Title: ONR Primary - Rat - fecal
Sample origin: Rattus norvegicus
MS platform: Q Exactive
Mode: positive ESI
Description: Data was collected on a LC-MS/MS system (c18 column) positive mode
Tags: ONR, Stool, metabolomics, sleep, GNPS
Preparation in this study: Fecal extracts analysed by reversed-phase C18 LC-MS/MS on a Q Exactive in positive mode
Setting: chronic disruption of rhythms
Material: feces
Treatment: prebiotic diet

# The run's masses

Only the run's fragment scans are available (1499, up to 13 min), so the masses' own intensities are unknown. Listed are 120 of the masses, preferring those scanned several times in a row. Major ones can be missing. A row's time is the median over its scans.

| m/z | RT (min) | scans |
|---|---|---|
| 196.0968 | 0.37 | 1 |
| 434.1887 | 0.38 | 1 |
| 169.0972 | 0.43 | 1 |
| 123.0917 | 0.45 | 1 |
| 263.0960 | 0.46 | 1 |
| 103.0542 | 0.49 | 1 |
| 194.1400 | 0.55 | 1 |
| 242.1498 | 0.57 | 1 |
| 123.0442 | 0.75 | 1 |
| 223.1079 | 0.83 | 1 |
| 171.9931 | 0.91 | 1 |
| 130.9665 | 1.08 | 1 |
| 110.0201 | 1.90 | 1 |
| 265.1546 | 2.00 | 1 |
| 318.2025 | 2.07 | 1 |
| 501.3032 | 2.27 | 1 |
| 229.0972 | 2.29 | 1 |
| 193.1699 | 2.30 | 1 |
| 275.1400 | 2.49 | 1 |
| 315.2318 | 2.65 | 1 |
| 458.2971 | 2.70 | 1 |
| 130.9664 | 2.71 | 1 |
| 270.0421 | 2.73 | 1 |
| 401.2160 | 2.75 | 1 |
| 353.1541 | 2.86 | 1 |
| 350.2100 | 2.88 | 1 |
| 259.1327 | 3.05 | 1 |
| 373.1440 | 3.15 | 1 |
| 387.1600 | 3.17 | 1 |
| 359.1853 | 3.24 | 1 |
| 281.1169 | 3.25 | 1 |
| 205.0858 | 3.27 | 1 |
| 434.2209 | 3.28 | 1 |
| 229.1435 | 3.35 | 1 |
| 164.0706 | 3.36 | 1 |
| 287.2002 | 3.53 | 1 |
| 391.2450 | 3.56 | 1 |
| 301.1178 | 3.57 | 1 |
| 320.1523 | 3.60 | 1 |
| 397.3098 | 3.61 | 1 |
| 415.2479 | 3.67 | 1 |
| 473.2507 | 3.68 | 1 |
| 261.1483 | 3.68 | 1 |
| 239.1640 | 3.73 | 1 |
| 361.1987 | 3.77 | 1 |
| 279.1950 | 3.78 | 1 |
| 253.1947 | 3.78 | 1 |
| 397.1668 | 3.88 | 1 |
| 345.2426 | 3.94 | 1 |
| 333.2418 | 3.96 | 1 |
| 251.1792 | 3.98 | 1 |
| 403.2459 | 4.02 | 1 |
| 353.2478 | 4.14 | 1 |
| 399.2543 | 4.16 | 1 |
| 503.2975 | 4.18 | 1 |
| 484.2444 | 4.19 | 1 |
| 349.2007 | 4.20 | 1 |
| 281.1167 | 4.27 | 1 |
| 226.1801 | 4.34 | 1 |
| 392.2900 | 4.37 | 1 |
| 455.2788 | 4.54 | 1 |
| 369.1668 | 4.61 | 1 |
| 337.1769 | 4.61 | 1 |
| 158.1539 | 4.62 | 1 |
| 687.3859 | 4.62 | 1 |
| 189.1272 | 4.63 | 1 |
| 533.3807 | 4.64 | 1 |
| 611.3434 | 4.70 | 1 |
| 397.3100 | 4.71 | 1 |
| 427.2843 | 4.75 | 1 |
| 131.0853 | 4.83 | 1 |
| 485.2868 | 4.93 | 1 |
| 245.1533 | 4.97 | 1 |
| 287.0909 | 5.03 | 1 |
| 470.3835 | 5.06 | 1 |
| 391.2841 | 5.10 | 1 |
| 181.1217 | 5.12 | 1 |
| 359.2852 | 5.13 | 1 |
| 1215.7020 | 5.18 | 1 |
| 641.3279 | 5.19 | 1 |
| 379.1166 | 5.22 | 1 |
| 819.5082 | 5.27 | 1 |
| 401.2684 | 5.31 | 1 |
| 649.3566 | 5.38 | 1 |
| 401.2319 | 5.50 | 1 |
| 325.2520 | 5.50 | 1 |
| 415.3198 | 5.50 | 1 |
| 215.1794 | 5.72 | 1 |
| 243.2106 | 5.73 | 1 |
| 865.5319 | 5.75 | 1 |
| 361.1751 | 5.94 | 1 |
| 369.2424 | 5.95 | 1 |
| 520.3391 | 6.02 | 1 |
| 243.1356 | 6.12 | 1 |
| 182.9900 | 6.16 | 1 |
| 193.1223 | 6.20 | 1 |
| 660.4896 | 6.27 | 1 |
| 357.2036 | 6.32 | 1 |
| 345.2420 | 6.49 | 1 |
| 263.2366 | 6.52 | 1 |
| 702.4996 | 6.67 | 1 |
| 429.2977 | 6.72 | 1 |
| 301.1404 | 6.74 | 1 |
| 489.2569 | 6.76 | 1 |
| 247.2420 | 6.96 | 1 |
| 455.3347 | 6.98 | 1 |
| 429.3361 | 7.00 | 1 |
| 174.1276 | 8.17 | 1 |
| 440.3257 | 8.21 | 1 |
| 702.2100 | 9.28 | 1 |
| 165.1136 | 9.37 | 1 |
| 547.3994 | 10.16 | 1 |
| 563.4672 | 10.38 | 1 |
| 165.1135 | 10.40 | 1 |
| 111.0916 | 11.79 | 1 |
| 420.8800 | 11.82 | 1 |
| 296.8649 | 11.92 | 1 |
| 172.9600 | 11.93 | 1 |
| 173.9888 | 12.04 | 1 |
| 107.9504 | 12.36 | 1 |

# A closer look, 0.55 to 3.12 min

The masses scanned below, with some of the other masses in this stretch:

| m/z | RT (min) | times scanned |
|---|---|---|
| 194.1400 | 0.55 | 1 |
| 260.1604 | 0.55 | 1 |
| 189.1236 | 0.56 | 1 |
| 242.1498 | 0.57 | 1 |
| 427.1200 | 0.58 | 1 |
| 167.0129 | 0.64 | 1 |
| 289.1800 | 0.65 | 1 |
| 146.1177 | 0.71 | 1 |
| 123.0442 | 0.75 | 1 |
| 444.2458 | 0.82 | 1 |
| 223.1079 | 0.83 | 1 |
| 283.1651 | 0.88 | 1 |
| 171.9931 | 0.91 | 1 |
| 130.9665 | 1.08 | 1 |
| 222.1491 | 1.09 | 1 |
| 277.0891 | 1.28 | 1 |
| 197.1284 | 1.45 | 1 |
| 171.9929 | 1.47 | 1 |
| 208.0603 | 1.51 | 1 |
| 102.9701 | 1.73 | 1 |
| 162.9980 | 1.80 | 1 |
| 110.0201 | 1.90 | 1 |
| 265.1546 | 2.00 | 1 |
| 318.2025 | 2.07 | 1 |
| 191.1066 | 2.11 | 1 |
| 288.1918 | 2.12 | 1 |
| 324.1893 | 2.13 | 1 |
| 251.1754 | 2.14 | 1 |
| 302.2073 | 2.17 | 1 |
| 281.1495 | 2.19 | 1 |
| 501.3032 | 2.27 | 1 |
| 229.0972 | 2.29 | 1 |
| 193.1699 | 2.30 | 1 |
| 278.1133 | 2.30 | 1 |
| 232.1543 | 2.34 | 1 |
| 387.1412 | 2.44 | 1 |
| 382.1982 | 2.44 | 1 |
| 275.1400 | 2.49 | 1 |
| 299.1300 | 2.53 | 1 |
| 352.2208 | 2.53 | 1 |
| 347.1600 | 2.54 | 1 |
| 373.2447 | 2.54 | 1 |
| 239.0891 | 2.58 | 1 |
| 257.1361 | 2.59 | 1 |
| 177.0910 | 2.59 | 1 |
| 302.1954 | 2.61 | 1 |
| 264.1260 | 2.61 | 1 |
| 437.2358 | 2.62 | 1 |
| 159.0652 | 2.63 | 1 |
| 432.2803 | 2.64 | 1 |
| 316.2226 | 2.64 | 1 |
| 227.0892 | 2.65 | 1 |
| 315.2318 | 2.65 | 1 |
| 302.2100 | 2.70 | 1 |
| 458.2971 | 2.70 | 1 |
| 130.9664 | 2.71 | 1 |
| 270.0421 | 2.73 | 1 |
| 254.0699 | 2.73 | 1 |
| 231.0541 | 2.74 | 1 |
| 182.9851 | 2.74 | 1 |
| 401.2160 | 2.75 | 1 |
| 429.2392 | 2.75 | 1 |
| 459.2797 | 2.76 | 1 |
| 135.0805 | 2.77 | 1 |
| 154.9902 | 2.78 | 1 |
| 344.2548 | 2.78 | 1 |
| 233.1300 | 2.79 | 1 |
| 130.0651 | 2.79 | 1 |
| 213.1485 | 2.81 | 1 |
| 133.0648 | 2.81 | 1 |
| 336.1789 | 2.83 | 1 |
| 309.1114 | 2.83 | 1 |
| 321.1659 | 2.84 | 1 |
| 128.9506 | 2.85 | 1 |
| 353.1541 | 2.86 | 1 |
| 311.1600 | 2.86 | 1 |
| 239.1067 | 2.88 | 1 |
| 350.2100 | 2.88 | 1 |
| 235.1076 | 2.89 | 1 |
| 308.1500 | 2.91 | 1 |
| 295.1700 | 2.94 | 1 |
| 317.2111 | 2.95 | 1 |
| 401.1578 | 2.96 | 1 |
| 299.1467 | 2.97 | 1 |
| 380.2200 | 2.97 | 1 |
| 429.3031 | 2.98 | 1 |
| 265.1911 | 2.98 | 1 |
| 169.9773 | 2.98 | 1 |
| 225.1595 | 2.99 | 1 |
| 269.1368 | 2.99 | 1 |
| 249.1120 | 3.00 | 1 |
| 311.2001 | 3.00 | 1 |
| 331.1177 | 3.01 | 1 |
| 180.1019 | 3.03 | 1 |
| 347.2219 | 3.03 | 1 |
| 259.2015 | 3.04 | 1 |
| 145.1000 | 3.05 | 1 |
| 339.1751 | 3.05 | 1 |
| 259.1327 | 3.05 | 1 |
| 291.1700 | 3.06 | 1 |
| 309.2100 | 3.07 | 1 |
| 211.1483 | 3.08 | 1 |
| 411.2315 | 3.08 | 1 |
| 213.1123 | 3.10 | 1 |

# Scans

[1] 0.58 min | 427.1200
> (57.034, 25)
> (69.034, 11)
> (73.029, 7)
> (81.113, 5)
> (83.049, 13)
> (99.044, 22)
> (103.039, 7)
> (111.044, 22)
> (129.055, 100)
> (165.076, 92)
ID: Tentative formulas, best first: C23H23O6S+ 0.62; C17H24NaO11+ 0.26; C12H28O14P+ 0.12. The first would be C23H22O6S as [M+H]+. Under C23H23O6S+: peaks explained: 165.076 C6H13O5+, 129.055 C6H9O3+, 111.044 C6H7O2+, 103.039 C4H7O3+, 99.044 C5H7O2+, 83.049 C5H7O+, 73.029 C3H5O2+, 69.034 C4H5O+, 57.034 C3H5O+.

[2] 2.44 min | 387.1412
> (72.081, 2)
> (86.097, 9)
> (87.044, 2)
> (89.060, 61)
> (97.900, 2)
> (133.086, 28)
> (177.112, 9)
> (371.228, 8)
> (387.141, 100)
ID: By mass alone: 133.086 C6H13O3+, 89.060 C4H9O2+, 86.097 C5H12N+.

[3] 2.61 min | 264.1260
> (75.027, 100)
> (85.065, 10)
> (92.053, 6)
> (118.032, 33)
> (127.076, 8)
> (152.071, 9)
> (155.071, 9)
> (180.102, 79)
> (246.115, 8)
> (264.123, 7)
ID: Ion C11H22NO4S+, likely [M+H]+ of C11H21NO4S; structure open. (p = 0.90).
Peaks: 75.027: C3H7S+ | 85.065: C5H9O+ | 92.053: C3H10NS+ | 118.032: C4H8NOS+ | 127.076: C7H11O2+ | 152.071: C8H10NO2+ | 155.071: C8H11O3+ | 180.102: C10H14NO2+ | 246.115: C11H20NO3S+

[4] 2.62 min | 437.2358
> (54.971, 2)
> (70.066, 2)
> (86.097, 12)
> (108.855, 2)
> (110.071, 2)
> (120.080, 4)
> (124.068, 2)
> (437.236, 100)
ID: By mass alone: 120.080 C8H10N+, 110.071 C5H8N3+, 86.097 C5H12N+, 70.066 C4H8N+.

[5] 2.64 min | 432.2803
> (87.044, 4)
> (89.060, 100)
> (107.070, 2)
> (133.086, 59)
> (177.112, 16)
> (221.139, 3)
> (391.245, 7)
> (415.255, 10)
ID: Likely Nonaethylene glycol, OCCOCCOCCOCCOCCOCCOCCOCCOCCO (C18H38O10, [M+NH4]+). (p = 0.88).
Peaks: 87.044: C4H7O2+ | 89.060: C4H9O2+ | 133.086: C6H13O3+ | 177.112: C8H17O4+ | 415.255: C18H39O10+
Chance of each structure for C18H38O10 [M+NH4]+: 88% Nonaethylene glycol, OCCOCCOCCOCCOCCOCCOCCOCCOCCO | 12% other

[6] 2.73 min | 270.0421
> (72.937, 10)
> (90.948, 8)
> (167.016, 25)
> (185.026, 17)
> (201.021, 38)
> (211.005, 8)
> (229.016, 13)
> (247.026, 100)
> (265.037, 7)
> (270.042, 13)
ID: Probably not a sample metabolite as such: iron adduct ion, FeC10H16NO4+. (p = 0.66)

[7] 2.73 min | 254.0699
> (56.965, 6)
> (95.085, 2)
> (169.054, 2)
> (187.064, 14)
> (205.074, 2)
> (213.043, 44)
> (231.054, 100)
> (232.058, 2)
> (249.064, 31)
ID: Likely metal adduct ion. (p = 0.73)

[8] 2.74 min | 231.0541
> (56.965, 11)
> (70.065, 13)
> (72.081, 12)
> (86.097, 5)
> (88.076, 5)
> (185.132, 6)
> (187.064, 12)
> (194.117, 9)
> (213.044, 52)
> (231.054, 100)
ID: Likely metal adduct ion. This scan alone may not settle the call. (p = 0.93)

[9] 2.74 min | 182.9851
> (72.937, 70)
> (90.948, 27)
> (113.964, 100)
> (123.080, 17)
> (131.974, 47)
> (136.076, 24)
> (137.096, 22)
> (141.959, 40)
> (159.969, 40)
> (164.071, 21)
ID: Likely inorganic or metal-containing ion. (p = 0.80)

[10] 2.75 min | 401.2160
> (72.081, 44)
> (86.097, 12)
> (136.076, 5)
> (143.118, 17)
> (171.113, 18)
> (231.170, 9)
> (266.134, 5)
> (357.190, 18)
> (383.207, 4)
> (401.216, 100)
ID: By mass alone: 143.118 C7H15N2O+, 136.076 C8H10NO+, 86.097 C5H12N+, 72.081 C4H10N+.

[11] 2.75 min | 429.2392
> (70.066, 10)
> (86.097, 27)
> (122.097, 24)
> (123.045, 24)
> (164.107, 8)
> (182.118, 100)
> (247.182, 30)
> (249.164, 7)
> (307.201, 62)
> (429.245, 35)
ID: By mass alone: 164.107 C10H14NO+, 123.045 C7H7O2+, 122.097 C8H12N+, 86.097 C5H12N+, 70.066 C4H8N+. Tentative formulas, best first: C24H33N2O5+ 0.27.

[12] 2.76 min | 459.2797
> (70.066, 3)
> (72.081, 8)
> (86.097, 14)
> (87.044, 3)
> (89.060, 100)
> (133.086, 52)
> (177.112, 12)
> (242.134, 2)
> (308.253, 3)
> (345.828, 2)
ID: By mass alone: 133.086 C6H13O3+, 89.060 C4H9O2+, 86.097 C5H12N+, 72.081 C4H10N+.

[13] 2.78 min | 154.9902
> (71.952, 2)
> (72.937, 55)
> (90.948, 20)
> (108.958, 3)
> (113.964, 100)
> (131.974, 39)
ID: Likely inorganic or metal-containing ion. (p = 0.80)

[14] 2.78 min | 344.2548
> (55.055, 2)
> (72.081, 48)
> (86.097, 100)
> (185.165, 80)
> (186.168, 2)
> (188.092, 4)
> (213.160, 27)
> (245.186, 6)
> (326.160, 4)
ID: Ion C17H34N3O4+, likely [M+H]+ of C17H33N3O4; structure open. (p = 0.99). Class: Polypeptides.
Peaks: 72.081: C4H10N+ | 86.097: C5H12N+ | 185.165: C10H21N2O+ | 188.092: C8H14NO4+ | 213.160: C11H21N2O2+ | 245.186: C12H25N2O3+
Chance of each structure for C17H33N3O4 [M+H]+: 6% Val-Ile-Ile, CCC(C)C(NC(=O)C(NC(=O)C(N)C(C)C)C(C)CC)C(=O)O | 4% Val-Ile-Leu, CCC(C)C(NC(=O)C(N)C(C)C)C(=O)NC(CC(C)C)C(=O)O | 3% Val-Leu-Ile, CCC(C)C(NC(=O)C(CC(C)C)NC(=O)C(N)C(C)C)C(=O)O | 87% other

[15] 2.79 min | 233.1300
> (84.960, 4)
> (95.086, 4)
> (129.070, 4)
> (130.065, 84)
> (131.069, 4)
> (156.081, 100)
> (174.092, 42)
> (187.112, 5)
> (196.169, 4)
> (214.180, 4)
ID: By mass alone: 156.081 C11H10N+, 130.065 C9H8N+.

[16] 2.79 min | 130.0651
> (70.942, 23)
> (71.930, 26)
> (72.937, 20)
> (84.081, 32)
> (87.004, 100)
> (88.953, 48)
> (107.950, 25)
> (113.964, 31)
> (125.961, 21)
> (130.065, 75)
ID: Ion formula C9H8N+; adduct and structure open. Another ion of the same compound would help confirm this. Some main peaks are unassigned, so the spectrum may be mixed.

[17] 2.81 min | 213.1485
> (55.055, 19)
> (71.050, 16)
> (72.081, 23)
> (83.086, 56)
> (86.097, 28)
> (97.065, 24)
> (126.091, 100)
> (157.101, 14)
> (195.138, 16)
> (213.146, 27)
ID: Mass differences fit H2O to 195.138. By mass alone: 83.086 C6H11+, 71.050 C4H7O+, 55.055 C4H7+.

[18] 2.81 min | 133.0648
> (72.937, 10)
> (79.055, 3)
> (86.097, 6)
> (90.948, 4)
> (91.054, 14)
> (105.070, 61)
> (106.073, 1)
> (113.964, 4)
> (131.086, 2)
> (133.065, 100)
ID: Ion formula C9H9O+; adduct and structure open. This scan alone may not settle the call. (p = 0.98).
Peaks: 79.055: C6H7+ | 91.054: C7H7+ | 105.070: C8H9+ | 133.065: C9H9O+ (precursor)
Chance of each structure: 5% indan-2-one, O=C1Cc2ccccc2C1 as [M+H]+ | 5% Phenylacetylcarbinol, CC(=O)C(O)c1ccccc1 as [M+H-H2O]+ | 90% other

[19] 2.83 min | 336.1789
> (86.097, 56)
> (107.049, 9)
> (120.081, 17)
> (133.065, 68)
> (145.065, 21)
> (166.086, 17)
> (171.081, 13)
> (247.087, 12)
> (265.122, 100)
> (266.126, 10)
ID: Ion formula probably C18H26NO5+. This scan alone may not settle the call. (p = 0.56).
Peaks: 107.049: C7H7O+ | 133.065: C9H9O+ | 145.065: C10H9O+ | 166.086: C9H12NO2+ | 171.081: C12H11O+ | 265.122: C18H17O2+

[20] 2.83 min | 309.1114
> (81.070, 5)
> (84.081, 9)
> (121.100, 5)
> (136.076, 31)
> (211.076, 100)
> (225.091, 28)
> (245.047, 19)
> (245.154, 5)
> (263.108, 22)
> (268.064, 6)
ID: Ion formula probably C19H17O4+. (p = 0.68).
Peaks: 81.070: C6H9+ | 211.076: C14H11O2+ | 225.091: C15H13O2+ | 263.108: C18H15O2+

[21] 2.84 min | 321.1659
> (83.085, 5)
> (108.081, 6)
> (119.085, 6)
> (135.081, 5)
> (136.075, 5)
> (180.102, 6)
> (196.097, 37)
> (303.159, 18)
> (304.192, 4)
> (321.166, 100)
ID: By mass alone: 135.081 C9H11O+, 119.085 C9H11+, 108.081 C7H10N+, 83.085 C6H11+.

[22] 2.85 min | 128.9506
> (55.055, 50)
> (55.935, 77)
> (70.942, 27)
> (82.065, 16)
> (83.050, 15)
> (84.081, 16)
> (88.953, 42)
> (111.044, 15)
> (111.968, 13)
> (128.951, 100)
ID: Probably not a sample metabolite as such: iron adduct ion, FeC2H3NO2+. (p = 0.97)

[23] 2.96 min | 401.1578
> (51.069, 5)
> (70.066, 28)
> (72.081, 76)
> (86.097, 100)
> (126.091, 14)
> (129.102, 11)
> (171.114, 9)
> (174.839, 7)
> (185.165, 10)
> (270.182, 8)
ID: By mass alone: 126.091 C7H12NO+, 86.097 C5H12N+, 72.081 C4H10N+, 70.066 C4H8N+.

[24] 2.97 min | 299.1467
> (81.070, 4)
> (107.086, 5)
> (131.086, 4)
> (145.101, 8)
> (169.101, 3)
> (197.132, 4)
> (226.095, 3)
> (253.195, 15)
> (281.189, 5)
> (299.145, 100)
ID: By mass alone: 169.101 C13H13+, 145.101 C11H13+, 131.086 C10H11+, 107.086 C8H11+, 81.070 C6H9+.

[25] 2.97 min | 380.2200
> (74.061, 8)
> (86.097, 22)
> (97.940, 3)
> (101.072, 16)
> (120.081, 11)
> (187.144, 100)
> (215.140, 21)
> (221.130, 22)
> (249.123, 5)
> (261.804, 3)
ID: Ion C19H30N3O5+, likely [M+H]+ of C19H29N3O5; structure open. (p = 0.97). Class: Polypeptides.
Peaks: 74.061: C3H8NO+ | 86.097: C5H12N+ | 101.072: C4H9N2O+ | 120.081: C8H10N+ | 187.144: C9H19N2O2+ | 215.140: C10H19N2O3+ | 221.130: C12H17N2O2+ | 249.123: C13H17N2O3+
Chance of each structure for C19H29N3O5 [M+H]+: 16% Thr-Phe-Ile, CCC(C)C(NC(=O)C(Cc1ccccc1)NC(=O)C(N)C(C)O)C(=O)O | 5% Thr-Phe-Leu, CC(C)CC(NC(=O)C(Cc1ccccc1)NC(=O)C(N)C(C)O)C(=O)O | 79% other

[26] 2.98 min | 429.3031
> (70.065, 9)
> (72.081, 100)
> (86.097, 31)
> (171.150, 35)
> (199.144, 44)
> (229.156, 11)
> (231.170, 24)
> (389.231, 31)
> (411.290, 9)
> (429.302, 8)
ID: By mass alone: 171.150 C9H19N2O+, 86.097 C5H12N+, 72.081 C4H10N+, 70.065 C4H8N+.

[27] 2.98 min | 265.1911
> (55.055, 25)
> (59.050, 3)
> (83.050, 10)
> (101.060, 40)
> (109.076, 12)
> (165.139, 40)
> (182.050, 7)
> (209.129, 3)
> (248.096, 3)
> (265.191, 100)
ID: Ion formula probably C15H25N2O2+. (p = 0.63).
Peaks: 55.055: C4H7+ | 59.050: C3H7O+ | 83.050: C5H7O+ | 101.060: C5H9O2+ | 109.076: C6H9N2+ | 165.139: C10H17N2+ | 209.129: C11H17N2O2+ | 265.191: C15H25N2O2+ (precursor)

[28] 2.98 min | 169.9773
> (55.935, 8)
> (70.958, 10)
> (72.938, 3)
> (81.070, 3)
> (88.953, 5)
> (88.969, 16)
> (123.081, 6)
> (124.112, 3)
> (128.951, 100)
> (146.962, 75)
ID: Likely inorganic or metal-containing ion. (p = 0.80)

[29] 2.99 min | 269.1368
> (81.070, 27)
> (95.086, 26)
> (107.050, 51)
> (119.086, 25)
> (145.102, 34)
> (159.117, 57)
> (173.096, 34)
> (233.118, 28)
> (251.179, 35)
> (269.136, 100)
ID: By mass alone: 159.117 C12H15+, 145.102 C11H13+, 119.086 C9H11+, 107.050 C7H7O+, 95.086 C7H11+, 81.070 C6H9+.

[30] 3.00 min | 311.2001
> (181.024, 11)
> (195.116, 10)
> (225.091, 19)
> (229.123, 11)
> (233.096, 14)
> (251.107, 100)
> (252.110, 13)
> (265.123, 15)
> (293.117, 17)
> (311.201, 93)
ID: Ion formula probably C21H27O2+. Some main peaks are unassigned, so the spectrum may be mixed.

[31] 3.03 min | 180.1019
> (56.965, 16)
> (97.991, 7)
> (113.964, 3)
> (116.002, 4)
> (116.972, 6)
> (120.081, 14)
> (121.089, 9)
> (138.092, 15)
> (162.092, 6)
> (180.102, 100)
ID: Ion formula C10H14NO2+; adduct and structure open. May be an in-source fragment. (p = 0.99).
Peaks: 120.081: C8H10N+ | 121.089: C8H11N+• | 138.092: C8H12NO+ | 162.092: C10H12NO+ | 180.102: C10H14NO2+ (precursor)

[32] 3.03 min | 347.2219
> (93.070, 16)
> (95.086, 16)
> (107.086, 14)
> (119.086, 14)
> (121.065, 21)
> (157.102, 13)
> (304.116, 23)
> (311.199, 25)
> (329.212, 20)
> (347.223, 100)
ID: Ion C21H31O4+, likely [M+H]+ of C21H30O4; structure open. (p = 0.84).
Peaks: 93.070: C7H9+ | 95.086: C7H11+ | 107.086: C8H11+ | 119.086: C9H11+ | 121.065: C8H9O+ | 157.102: C12H13+ | 311.199: C21H27O2+ | 329.212: C21H29O3+ | 347.223: C21H31O4+ (precursor)
Chance of each structure for C21H30O4 [M+H]+: 31% CC12CCC(O)CC1=CCC1C2C(=O)CC2(C)C(C(=O)CO)CCC12 | 6% CC12CCC(O)CC1=CCC1C2CCC2(C)C1CC1OC12C(=O)CO | 63% other

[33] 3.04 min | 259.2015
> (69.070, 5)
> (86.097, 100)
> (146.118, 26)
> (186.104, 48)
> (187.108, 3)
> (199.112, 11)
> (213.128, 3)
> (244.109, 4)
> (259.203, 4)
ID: Likely Leu-leu-ome, COC(=O)C(CC(C)C)NC(=O)C(N)CC(C)C or a close isomer (C13H26N2O3, [M+H]+). (p = 0.74). Class: Carboxylic acids and derivatives.
Peaks: 69.070: C5H9+ | 86.097: C5H12N+ | 146.118: C7H16NO2+ | 259.203: C13H27N2O3+ (precursor)
Chance of each structure for C13H26N2O3 [M+H]+: 50% Leu-leu-ome, COC(=O)C(CC(C)C)NC(=O)C(N)CC(C)C | 50% other

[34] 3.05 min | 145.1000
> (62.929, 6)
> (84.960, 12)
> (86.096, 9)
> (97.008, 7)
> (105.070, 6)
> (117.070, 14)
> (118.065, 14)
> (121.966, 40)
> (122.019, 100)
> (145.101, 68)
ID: By mass alone: 117.070 C9H9+, 105.070 C8H9+.

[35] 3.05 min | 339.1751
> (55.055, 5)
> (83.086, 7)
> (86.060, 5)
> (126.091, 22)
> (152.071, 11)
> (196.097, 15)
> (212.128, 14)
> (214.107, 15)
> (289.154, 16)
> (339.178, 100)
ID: By mass alone: 152.071 C8H10NO2+, 126.091 C7H12NO+, 86.060 C4H8NO+, 83.086 C6H11+, 55.055 C4H7+.

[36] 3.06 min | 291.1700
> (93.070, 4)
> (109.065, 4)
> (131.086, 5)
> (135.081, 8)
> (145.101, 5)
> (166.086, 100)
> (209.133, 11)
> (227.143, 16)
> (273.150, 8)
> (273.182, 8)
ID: By mass alone: 135.081 C9H11O+, 131.086 C10H11+. Tentative formulas, best first: C16H23N2O3+ 0.37.

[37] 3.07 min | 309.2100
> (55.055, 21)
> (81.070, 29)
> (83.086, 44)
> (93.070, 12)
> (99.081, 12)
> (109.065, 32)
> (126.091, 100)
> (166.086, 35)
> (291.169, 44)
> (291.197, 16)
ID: By mass alone: 109.065 C7H9O+, 99.081 C6H11O+, 93.070 C7H9+, 83.086 C6H11+, 81.070 C6H9+, 55.055 C4H7+.

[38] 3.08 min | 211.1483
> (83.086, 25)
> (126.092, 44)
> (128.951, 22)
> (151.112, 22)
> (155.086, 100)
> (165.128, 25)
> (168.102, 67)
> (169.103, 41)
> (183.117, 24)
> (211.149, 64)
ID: Ion formula probably C16H19+. This spectrum alone may not be enough to confirm it. Some main peaks are unassigned, so the spectrum may be mixed.

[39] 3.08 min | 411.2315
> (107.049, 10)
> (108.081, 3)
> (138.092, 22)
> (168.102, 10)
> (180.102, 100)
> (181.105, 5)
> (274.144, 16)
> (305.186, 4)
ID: By mass alone: 138.092 C8H12NO+, 107.049 C7H7O+. Tentative formulas, best first: C21H35N2O4S+ 0.34.

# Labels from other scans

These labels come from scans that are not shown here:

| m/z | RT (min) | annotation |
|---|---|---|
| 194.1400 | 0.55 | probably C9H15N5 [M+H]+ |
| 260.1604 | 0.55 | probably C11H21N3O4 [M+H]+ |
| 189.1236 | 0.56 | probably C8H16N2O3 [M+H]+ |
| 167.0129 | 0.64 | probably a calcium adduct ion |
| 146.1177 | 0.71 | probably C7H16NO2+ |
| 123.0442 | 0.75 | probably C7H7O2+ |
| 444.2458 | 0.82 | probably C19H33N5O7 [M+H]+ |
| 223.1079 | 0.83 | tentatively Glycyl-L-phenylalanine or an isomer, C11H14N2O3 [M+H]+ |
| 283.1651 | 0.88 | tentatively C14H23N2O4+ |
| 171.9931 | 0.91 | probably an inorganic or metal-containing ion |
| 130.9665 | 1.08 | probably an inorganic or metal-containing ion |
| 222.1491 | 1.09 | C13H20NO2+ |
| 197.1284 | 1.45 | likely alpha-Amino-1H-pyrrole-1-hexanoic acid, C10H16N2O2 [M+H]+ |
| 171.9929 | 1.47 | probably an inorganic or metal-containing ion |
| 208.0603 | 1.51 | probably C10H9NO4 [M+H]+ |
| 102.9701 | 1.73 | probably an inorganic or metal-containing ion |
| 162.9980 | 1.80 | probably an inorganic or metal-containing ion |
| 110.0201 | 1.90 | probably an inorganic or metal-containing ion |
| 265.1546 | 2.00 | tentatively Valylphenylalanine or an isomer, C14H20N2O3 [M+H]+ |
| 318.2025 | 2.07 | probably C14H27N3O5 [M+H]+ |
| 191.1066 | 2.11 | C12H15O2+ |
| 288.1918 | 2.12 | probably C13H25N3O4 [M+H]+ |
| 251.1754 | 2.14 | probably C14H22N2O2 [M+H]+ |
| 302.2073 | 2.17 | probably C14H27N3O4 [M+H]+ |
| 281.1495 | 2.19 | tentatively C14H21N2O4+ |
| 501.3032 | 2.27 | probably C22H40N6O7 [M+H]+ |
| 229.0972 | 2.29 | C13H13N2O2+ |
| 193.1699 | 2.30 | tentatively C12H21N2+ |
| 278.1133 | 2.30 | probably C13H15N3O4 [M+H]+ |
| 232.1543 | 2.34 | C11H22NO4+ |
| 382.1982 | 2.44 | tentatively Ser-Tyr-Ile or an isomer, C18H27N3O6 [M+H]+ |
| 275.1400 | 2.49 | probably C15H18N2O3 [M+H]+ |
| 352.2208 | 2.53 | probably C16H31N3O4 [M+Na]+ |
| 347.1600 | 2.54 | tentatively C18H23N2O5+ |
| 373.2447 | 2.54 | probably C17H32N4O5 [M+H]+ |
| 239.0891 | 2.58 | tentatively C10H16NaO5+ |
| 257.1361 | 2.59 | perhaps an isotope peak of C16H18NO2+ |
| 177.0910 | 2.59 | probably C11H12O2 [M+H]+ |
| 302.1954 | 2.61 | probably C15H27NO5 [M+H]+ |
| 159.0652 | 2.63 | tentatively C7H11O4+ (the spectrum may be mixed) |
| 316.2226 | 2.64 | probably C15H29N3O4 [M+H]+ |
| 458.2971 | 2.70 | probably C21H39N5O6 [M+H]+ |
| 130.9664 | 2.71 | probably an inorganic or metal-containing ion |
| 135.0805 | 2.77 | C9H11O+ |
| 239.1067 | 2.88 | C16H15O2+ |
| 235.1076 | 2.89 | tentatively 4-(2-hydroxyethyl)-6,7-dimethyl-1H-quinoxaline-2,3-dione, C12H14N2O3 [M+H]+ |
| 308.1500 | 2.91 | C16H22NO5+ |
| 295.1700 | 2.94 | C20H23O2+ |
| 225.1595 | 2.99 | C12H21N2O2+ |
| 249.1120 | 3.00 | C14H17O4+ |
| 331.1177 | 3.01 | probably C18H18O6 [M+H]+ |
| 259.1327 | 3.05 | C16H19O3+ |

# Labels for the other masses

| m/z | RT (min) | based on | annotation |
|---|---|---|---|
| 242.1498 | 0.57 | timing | probably [M+H-H2O]+ of the molecule that gives 260.1604 (C11H21N3O4) |
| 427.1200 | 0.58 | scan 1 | not assigned |
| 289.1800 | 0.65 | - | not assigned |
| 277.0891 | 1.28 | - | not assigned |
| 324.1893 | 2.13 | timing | probably [M+Na]+ of the molecule that gives 302.2073 (C14H27N3O4) |
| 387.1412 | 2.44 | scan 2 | not assigned |
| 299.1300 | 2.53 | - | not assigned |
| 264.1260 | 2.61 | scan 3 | probably C11H21NO4S [M+H]+ |
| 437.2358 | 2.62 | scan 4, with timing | probably [M+Na]+ of the molecule that gives 432.2803 (likely Nonaethylene glycol), usually a lab contaminant |
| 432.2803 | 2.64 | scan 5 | likely Nonaethylene glycol, C18H38O10 [M+NH4]+, usually a lab contaminant |
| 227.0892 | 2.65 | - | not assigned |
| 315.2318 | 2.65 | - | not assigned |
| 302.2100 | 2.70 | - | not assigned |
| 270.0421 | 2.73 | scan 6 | probably an iron adduct ion |
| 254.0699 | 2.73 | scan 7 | probably a metal adduct ion |
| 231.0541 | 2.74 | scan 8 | probably a metal adduct ion |
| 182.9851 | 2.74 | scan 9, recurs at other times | probably an inorganic or metal-containing ion (perhaps background, or a peak's tail) |
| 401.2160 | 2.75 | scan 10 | not assigned |
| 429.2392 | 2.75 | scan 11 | not assigned |
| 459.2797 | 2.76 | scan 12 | not assigned |
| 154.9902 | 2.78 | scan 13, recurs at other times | probably an inorganic or metal-containing ion (perhaps background, or a peak's tail) |
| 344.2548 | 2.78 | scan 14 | probably C17H33N3O4 [M+H]+ |
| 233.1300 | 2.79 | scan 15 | not assigned |
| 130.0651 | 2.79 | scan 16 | probably C9H8N+ (the spectrum may be mixed) |
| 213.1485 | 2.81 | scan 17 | not assigned |
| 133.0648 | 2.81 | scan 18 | probably C9H9O+ |
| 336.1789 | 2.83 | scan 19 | tentatively C18H26NO5+ |
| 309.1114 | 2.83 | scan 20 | tentatively C19H17O4+ |
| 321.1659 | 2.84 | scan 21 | not assigned |
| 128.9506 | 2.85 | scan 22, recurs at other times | probably an iron adduct ion (perhaps background, or a peak's tail) |
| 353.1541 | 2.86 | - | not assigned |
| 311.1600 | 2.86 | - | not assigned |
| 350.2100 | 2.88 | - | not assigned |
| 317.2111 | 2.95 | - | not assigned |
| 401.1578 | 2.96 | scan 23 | not assigned |
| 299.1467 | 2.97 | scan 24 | not assigned |
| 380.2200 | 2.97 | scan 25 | probably C19H29N3O5 [M+H]+ |
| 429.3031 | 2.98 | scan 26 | not assigned |
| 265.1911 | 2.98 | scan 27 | tentatively C15H25N2O2+ |
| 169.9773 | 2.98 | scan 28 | probably an inorganic or metal-containing ion |
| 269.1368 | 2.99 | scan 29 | not assigned |
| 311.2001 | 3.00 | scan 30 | tentatively C21H27O2+ (the spectrum may be mixed) |
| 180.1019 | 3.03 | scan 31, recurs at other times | C10H14NO2+ (perhaps background, or a peak's tail) |
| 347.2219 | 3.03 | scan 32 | probably C21H30O4 [M+H]+ |
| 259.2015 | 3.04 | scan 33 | likely Leu-leu-ome or an isomer, C13H26N2O3 [M+H]+ |
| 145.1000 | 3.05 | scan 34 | not assigned |
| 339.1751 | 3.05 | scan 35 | not assigned |
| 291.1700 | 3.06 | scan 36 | not assigned |
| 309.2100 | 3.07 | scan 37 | not assigned |
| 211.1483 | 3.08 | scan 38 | tentatively C16H19+ (the spectrum may be mixed) |
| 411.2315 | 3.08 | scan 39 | not assigned |
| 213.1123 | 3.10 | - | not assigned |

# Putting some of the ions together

- At 0.55 min, 2 masses probably come from one molecule, C11H21N3O4: 260.1604 [M+H]+ and 242.1498 [M+H-H2O]+.
- At 2.17 min, 2 masses probably come from one molecule, C14H27N3O4: 302.2073 [M+H]+ and 324.1893 [M+Na]+.
- At 2.64 min, 2 masses probably come from one molecule, likely Nonaethylene glycol (C18H38O10), usually a lab contaminant: 432.2803 [M+NH4]+ and 437.2358 [M+Na]+.